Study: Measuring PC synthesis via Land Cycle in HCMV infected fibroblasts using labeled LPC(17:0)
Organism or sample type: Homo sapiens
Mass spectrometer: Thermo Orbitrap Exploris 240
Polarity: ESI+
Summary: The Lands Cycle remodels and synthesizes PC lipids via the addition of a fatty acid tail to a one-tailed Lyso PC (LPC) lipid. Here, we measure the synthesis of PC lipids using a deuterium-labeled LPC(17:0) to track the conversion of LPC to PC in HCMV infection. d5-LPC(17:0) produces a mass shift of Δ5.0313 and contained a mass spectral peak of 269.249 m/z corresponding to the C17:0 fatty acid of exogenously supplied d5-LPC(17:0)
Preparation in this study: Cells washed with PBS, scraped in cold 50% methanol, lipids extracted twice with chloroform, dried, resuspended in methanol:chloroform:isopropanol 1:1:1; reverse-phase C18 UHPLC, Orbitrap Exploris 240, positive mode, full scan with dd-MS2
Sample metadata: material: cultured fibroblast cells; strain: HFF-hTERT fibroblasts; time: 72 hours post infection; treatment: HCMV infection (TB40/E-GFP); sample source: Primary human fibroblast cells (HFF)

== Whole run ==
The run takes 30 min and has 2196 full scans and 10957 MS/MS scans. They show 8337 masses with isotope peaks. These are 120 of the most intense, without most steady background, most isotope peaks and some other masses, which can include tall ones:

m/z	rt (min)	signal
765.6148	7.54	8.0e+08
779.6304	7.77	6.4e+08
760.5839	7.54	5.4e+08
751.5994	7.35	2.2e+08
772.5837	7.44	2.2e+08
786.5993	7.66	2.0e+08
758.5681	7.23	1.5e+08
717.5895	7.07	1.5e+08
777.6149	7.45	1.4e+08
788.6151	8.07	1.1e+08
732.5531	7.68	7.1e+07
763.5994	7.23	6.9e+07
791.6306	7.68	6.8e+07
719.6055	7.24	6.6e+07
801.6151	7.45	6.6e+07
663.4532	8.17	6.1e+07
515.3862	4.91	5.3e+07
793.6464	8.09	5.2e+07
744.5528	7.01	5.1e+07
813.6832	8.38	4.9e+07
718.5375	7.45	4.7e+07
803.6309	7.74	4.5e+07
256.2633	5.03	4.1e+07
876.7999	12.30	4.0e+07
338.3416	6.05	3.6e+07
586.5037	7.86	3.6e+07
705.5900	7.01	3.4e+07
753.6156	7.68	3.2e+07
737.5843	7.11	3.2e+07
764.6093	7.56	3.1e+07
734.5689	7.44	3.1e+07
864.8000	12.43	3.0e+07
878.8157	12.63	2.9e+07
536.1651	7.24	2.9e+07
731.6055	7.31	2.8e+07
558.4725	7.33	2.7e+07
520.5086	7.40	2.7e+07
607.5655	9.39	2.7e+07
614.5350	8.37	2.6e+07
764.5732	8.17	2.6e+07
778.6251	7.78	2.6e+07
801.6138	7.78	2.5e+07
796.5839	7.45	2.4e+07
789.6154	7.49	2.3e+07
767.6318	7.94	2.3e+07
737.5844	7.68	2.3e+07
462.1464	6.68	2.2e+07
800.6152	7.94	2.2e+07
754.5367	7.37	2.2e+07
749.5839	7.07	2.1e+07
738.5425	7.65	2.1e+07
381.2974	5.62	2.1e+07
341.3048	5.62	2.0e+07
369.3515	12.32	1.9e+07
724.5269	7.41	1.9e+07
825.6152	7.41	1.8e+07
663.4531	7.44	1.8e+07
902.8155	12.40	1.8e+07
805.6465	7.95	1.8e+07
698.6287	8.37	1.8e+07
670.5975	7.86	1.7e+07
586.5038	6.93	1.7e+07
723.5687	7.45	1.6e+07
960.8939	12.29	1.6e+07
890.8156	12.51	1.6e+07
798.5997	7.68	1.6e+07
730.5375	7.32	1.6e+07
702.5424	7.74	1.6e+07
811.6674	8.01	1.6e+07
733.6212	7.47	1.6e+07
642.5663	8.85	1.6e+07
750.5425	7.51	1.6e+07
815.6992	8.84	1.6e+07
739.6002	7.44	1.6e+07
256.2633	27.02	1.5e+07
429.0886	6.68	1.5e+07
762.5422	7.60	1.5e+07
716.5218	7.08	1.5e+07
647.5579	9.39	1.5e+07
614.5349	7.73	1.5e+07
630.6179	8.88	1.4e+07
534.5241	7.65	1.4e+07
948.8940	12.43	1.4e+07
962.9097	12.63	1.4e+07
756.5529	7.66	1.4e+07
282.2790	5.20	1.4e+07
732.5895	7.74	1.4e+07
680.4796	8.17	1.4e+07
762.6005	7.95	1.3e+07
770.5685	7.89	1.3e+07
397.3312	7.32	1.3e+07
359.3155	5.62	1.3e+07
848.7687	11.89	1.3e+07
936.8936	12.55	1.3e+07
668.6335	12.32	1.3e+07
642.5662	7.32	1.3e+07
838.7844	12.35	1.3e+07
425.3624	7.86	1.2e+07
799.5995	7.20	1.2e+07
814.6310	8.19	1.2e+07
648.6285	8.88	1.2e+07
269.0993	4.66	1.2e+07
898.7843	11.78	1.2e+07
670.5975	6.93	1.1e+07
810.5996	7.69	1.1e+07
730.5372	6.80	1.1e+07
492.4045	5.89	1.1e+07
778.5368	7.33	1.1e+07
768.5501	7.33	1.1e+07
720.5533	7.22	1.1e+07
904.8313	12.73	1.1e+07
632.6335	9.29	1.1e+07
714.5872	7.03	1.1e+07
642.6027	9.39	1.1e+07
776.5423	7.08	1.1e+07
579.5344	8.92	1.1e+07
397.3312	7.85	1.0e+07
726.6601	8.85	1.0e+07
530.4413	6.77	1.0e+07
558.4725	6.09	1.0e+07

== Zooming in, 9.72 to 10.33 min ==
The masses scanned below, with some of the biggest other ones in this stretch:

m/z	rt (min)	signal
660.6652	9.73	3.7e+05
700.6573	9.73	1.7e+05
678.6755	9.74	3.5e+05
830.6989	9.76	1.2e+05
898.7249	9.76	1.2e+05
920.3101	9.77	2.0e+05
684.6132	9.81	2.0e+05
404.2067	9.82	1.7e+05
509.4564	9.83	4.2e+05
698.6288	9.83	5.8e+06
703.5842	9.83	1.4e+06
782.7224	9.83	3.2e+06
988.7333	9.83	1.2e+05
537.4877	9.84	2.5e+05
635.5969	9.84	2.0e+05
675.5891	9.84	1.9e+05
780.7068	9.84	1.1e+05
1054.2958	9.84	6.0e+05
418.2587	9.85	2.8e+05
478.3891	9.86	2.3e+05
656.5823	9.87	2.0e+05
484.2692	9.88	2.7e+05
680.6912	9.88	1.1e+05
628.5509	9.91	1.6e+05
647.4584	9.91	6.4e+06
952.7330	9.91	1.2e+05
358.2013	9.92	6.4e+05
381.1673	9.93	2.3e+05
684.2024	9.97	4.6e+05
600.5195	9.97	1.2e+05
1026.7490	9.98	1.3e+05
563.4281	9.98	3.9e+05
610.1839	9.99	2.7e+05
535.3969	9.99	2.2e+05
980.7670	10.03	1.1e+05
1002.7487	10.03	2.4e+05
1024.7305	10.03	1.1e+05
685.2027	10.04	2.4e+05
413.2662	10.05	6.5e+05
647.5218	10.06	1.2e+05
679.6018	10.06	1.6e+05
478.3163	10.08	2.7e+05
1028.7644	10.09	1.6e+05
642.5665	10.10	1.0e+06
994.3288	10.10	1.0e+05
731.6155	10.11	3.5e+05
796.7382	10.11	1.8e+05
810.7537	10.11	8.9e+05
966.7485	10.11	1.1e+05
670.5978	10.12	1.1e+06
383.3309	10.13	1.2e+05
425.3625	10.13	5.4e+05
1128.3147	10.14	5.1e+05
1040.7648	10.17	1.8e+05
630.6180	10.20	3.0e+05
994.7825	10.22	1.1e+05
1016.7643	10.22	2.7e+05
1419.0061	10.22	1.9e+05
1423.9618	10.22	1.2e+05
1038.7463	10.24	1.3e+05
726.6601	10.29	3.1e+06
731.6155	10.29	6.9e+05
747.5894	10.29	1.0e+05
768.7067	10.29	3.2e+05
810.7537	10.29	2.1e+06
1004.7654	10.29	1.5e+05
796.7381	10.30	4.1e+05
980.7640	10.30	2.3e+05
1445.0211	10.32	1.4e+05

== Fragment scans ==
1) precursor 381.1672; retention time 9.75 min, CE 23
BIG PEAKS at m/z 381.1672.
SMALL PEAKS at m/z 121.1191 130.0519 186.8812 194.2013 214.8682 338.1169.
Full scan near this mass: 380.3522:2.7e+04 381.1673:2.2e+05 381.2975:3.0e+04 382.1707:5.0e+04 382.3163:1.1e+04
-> Tentative composition C21H26NaO5+. Another ion of the same compound would help confirm this.

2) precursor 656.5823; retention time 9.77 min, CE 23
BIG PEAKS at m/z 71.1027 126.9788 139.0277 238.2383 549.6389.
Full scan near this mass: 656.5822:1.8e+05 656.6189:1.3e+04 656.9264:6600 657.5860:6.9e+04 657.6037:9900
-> Tentative composition C39H78NO6+. A better scan would help confirm this. Some main peaks are unassigned, so the spectrum may be mixed.

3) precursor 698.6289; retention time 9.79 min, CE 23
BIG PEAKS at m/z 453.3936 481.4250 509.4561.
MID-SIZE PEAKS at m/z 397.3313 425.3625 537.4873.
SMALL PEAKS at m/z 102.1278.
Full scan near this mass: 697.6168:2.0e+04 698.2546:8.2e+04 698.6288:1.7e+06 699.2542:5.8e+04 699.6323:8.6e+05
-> Likely formula C42H80O6 ([M+NH4]+, ion C42H84NO6+).
Peaks: 397.3313 C24H45O4+; 425.3625 C26H49O4+; 453.3936 C28H53O4+; 481.4250 C30H57O4+; 509.4561 C32H61O4+ loss of C10H23NO2; 537.4873 C34H65O4+ loss of C8H19NO2

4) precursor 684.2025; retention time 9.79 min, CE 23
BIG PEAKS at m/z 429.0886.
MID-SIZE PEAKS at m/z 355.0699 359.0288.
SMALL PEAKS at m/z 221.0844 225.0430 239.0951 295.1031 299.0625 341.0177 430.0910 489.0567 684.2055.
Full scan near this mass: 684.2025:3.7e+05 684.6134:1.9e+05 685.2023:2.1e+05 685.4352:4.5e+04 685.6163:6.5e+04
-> Likely siloxane background ion.

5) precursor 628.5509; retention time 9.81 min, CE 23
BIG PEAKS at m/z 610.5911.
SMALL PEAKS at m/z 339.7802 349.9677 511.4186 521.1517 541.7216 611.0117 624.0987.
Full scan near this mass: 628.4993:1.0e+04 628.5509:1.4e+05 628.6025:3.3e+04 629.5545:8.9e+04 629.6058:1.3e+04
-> Likely inorganic or metal-containing ion.

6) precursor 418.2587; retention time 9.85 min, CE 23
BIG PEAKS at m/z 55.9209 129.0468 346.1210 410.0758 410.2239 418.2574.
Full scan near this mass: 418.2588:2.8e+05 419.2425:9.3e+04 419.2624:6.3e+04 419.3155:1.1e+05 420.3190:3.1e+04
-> Tentative composition C24H36NO5+. A better scan would help confirm this. Some main peaks are unassigned, so the spectrum may be mixed.

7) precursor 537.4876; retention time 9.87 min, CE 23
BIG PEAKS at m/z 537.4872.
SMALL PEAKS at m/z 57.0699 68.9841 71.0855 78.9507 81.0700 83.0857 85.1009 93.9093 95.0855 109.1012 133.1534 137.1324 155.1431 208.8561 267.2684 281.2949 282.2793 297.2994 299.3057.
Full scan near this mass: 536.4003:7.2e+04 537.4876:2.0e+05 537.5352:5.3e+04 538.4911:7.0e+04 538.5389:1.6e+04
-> Comes out with scan 3, which has this ion among its fragments, so it may be a piece broken off in the ion source. Going by this scan only: Tentative composition C34H65O4+.
Peaks: 57.0699 C4H9+; 71.0855 C5H11+; 81.0700 C6H9+; 83.0857 C6H11+; 85.1009 C6H13+; 95.0855 C7H11+; 109.1012 C8H13+; 137.1324 C10H17+; 155.1431 C10H19O+; 267.2684 C18H35O+; 537.4872 C34H65O4+ precursor

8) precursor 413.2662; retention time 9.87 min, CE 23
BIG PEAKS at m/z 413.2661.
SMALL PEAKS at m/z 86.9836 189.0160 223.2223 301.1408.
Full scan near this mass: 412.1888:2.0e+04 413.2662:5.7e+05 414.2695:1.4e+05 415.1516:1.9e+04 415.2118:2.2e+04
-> [M+Na]+ of C24H38O4; a weak lead is Diisooctyl phthalate, CC(C)CCCCCOC(=O)c1ccccc1C(=O)OCCCCCC(C)C or something close to it.
Peaks: 86.9836 C4NaO+; 189.0160 C8H6NaO4+; 301.1408 C16H22NaO4+ loss of C8H16; 413.2661 C24H38NaO4+ precursor

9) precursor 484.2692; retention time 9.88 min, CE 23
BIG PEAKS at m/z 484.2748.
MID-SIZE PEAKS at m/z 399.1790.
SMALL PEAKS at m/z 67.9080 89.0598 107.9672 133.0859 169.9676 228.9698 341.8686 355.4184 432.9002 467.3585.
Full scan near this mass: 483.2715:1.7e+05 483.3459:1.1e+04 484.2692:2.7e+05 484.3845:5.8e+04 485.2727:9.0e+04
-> No annotation.

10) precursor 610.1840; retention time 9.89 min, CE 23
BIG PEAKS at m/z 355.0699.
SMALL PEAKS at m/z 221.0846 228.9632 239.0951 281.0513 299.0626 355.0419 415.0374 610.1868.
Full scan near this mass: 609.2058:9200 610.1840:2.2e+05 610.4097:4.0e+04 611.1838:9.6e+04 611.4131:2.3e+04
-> Likely siloxane background ion.

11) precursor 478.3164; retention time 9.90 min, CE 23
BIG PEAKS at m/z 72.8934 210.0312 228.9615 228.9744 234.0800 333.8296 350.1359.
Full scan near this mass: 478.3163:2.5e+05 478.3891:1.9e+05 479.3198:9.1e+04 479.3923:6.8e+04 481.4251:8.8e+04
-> Tentative composition C27H44NO6+. A better scan would help confirm this. Some main peaks are unassigned, so the spectrum may be mixed.

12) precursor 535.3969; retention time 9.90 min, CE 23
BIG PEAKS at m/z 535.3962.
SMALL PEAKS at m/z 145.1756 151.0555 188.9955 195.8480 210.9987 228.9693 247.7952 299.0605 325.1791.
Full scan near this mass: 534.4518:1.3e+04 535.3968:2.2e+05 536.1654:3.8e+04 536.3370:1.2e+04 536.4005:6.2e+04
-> Tentative composition C30H56NaO6+. A better scan would help confirm this.

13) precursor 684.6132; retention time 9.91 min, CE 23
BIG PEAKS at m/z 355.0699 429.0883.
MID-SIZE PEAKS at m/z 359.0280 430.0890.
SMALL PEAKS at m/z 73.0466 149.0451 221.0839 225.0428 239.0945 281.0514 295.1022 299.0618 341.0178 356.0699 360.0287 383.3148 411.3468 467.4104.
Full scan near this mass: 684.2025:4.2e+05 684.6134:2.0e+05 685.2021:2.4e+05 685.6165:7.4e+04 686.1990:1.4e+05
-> Likely siloxane background ion. The spectrum may be mixed.

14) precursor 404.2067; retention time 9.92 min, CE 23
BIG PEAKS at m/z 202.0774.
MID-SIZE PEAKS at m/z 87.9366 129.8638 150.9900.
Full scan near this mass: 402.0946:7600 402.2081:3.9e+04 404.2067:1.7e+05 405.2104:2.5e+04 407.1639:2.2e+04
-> Tentative composition C22H30NO6+. A better scan would help confirm this.
Peaks: 202.0774 C16H10+•

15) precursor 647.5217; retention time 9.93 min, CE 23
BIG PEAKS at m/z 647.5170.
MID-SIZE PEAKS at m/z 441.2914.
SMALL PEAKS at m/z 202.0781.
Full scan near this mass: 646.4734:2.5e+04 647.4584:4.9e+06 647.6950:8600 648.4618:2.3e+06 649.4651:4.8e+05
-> Composition C38H72NaO6+; not identified further. Another ion of the same compound would help confirm this. The spectrum may be mixed.

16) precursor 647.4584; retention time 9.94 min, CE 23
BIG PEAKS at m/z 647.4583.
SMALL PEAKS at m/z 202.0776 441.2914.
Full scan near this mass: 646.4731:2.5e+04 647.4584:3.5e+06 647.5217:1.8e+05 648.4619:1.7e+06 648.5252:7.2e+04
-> [M+H]+ of C42H63O3P; best candidate, uncertain: Irgafos 168, CC(C)(C)c1ccc(OP(Oc2ccc(C(C)(C)C)cc2C(C)(C)C)Oc2ccc(C(C)(C)C)cc2C(C)(C)C)c(C(C)(C)C)c1. A better scan would help confirm this.
Structure candidates for C42H63O3P [M+H]+, most likely first: Irgafos 168, CC(C)(C)c1ccc(OP(Oc2ccc(C(C)(C)C)cc2C(C)(C)C)Oc2ccc(C(C)(C)C)cc2C(C)(C)C)c(C(C)(C)C)c1 (0.63); other (0.37)
Peaks: 202.0776 C16H10+•; 647.4583 C42H64O3P+ precursor

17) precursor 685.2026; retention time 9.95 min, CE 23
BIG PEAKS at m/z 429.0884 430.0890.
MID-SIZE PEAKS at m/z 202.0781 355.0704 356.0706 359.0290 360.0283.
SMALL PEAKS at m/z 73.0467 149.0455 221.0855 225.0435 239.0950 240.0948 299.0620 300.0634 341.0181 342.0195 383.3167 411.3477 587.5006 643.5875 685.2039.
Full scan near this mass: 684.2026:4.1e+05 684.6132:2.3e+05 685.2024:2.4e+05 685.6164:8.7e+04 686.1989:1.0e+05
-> Likely siloxane background ion. The spectrum may be mixed.

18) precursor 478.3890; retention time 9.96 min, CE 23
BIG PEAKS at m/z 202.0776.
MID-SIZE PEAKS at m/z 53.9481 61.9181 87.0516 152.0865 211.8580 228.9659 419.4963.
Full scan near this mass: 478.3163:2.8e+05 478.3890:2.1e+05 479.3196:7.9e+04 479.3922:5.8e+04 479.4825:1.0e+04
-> Tentative composition C29H52NO4+. A better scan would help confirm this. The spectrum may be mixed.

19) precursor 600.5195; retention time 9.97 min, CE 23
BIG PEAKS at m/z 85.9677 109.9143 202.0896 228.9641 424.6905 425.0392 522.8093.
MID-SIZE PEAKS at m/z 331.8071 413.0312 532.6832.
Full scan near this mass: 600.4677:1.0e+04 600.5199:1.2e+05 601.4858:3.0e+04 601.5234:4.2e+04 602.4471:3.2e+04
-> Likely inorganic or metal-containing ion.

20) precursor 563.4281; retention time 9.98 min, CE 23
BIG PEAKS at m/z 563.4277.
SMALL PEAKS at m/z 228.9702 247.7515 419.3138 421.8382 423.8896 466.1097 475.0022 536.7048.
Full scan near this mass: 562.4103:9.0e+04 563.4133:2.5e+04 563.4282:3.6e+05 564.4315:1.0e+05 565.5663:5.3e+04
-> Tentative composition C32H60NaO6+. Another ion of the same compound would help confirm this.

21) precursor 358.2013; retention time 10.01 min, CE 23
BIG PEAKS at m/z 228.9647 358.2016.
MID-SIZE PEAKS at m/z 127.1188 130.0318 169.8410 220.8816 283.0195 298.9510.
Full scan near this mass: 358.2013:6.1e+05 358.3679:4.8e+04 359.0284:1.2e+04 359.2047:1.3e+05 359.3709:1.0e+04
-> Composition C21H28NO4+; not identified further. A better scan would help confirm this.

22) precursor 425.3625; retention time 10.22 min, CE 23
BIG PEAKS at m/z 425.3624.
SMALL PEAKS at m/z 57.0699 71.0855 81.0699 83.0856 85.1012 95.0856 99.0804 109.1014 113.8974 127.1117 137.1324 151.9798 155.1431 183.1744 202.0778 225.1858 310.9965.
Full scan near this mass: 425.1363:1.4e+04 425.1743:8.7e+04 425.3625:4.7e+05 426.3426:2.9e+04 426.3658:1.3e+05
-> Composition C26H49O4+; not identified further. May be an in-source fragment.
Peaks: 57.0699 C4H9+; 71.0855 C5H11+; 81.0699 C6H9+; 83.0856 C6H11+; 85.1012 C6H13+; 95.0856 C7H11+; 99.0804 C6H11O+; 109.1014 C8H13+; 127.1117 C8H15O+; 137.1324 C10H17+; 155.1431 C10H19O+; 183.1744 C12H23O+; 225.1858 C14H25O2+; 425.3624 C26H49O4+ precursor

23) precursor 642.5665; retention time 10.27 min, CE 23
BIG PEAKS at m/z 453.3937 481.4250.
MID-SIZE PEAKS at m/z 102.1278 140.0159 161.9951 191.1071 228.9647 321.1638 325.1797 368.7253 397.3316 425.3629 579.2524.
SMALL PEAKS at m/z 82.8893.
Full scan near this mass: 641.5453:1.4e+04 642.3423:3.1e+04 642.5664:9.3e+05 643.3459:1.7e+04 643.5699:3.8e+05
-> Composition C38H76NO6+; not identified further. Likely class: Glycerolipids.
Peaks: 191.1071 C12H15O2+; 397.3316 C24H45O4+; 425.3629 C26H49O4+; 453.3937 C28H53O4+ loss of C10H23NO2; 481.4250 C30H57O4+ loss of C8H19NO2

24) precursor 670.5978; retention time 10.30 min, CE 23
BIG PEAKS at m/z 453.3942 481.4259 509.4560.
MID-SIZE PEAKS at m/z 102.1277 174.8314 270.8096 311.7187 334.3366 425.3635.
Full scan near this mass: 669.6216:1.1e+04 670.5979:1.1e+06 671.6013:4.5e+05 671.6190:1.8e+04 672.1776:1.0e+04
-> Composition C40H80NO6+; not identified further. Likely class: Glycerolipids.
Peaks: 425.3635 C26H49O4+; 453.3942 C28H53O4+; 481.4259 C30H57O4+ loss of C10H23NO2; 509.4560 C32H61O4+ loss of C8H19NO2

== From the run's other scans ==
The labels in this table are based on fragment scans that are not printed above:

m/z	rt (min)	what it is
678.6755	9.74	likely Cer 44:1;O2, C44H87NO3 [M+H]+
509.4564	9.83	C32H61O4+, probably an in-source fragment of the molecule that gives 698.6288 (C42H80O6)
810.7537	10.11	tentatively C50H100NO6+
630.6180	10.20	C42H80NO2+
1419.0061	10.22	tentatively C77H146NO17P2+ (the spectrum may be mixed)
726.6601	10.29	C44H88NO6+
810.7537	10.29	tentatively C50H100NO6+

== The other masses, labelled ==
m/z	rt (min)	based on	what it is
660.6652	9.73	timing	probably [M+H-H2O]+ of the molecule that gives 678.6755 (likely Cer 44:1;O2)
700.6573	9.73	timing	probably [M+Na]+ of the molecule that gives 678.6755 (likely Cer 44:1;O2)
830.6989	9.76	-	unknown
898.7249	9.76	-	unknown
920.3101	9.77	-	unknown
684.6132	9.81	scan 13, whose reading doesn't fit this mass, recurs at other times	unknown (perhaps background, or a peak's tail)
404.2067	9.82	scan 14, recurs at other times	tentatively C22H30NO6+ (perhaps background, or a peak's tail)
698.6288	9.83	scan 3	probably C42H80O6 [M+NH4]+
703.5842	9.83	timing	probably [M+Na]+ of the molecule that gives 698.6288 (C42H80O6)
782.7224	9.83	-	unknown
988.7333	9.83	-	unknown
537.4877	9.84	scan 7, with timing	C34H65O4+, probably an in-source fragment of the molecule that gives 698.6288 (C42H80O6)
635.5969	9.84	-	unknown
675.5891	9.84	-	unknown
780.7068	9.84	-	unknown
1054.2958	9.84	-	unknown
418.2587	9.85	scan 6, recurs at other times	tentatively C24H36NO5+ (the spectrum may be mixed) (perhaps background, or a peak's tail)
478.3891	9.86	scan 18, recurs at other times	tentatively C29H52NO4+ (the spectrum may be mixed) (perhaps background, or a peak's tail)
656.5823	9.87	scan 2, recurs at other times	tentatively C39H78NO6+ (the spectrum may be mixed) (perhaps background, or a peak's tail)
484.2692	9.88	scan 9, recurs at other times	unknown (perhaps background, or a peak's tail)
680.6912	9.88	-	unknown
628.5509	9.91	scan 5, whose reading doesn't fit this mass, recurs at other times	unknown (perhaps background, or a peak's tail)
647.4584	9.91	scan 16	tentatively Irgafos 168, C42H63O3P [M+H]+, usually a lab contaminant
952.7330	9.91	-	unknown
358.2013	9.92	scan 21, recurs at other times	probably C21H28NO4+ (perhaps background, or a peak's tail)
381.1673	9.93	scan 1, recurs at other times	tentatively C21H26NaO5+ (perhaps background, or a peak's tail)
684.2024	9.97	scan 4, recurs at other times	probably a siloxane background ion (perhaps background, or a peak's tail)
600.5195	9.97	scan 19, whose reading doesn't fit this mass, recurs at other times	unknown (perhaps background, or a peak's tail)
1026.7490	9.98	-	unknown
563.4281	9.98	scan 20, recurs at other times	tentatively C32H60NaO6+ (perhaps background, or a peak's tail)
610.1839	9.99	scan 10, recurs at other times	probably a siloxane background ion (perhaps background, or a peak's tail)
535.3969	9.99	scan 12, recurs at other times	tentatively C30H56NaO6+ (perhaps background, or a peak's tail)
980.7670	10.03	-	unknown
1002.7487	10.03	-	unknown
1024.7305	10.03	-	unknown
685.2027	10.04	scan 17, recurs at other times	probably a siloxane background ion (perhaps background, or a peak's tail)
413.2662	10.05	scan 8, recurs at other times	tentatively Diisooctyl phthalate or an isomer, C24H38O4 [M+Na]+, usually a lab contaminant (perhaps background, or a peak's tail)
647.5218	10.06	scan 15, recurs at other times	probably C38H72NaO6+ (the spectrum may be mixed) (perhaps background, or a peak's tail)
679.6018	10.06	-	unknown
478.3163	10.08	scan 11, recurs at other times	tentatively C27H44NO6+ (the spectrum may be mixed) (perhaps background, or a peak's tail)
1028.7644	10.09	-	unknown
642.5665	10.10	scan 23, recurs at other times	C38H76NO6+ (perhaps background, or a peak's tail)
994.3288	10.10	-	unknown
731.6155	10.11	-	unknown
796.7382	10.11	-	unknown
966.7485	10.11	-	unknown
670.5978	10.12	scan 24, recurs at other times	C40H80NO6+ (perhaps background, or a peak's tail)
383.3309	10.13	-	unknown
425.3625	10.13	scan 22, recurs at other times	C26H49O4+ (perhaps background, or a peak's tail)
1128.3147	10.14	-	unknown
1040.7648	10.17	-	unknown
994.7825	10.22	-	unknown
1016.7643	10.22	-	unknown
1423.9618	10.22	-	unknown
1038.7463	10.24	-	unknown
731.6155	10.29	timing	probably [M+Na]+ of the molecule that gives 726.6601 (C44H84O6)
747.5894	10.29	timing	probably [M+K]+ of the molecule that gives 726.6601 (C44H84O6)
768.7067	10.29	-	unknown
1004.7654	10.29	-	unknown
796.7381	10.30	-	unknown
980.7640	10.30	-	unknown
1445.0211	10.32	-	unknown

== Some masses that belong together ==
- At 9.74 min, 3 masses probably come from one molecule, likely Cer 44:1;O2 (C44H87NO3): 678.6755 [M+H]+, 700.6573 [M+Na]+ and 660.6652 [M+H-H2O]+.
- At 9.83 min, 4 masses probably come from one molecule, C42H80O6: 698.6288 [M+NH4]+, 703.5842 [M+Na]+, 509.4564 fragment and 537.4877 fragment.
- At 10.29 min, 3 masses probably come from one molecule, C44H84O6: 726.6601 [M+NH4]+, 731.6155 [M+Na]+ and 747.5894 [M+K]+.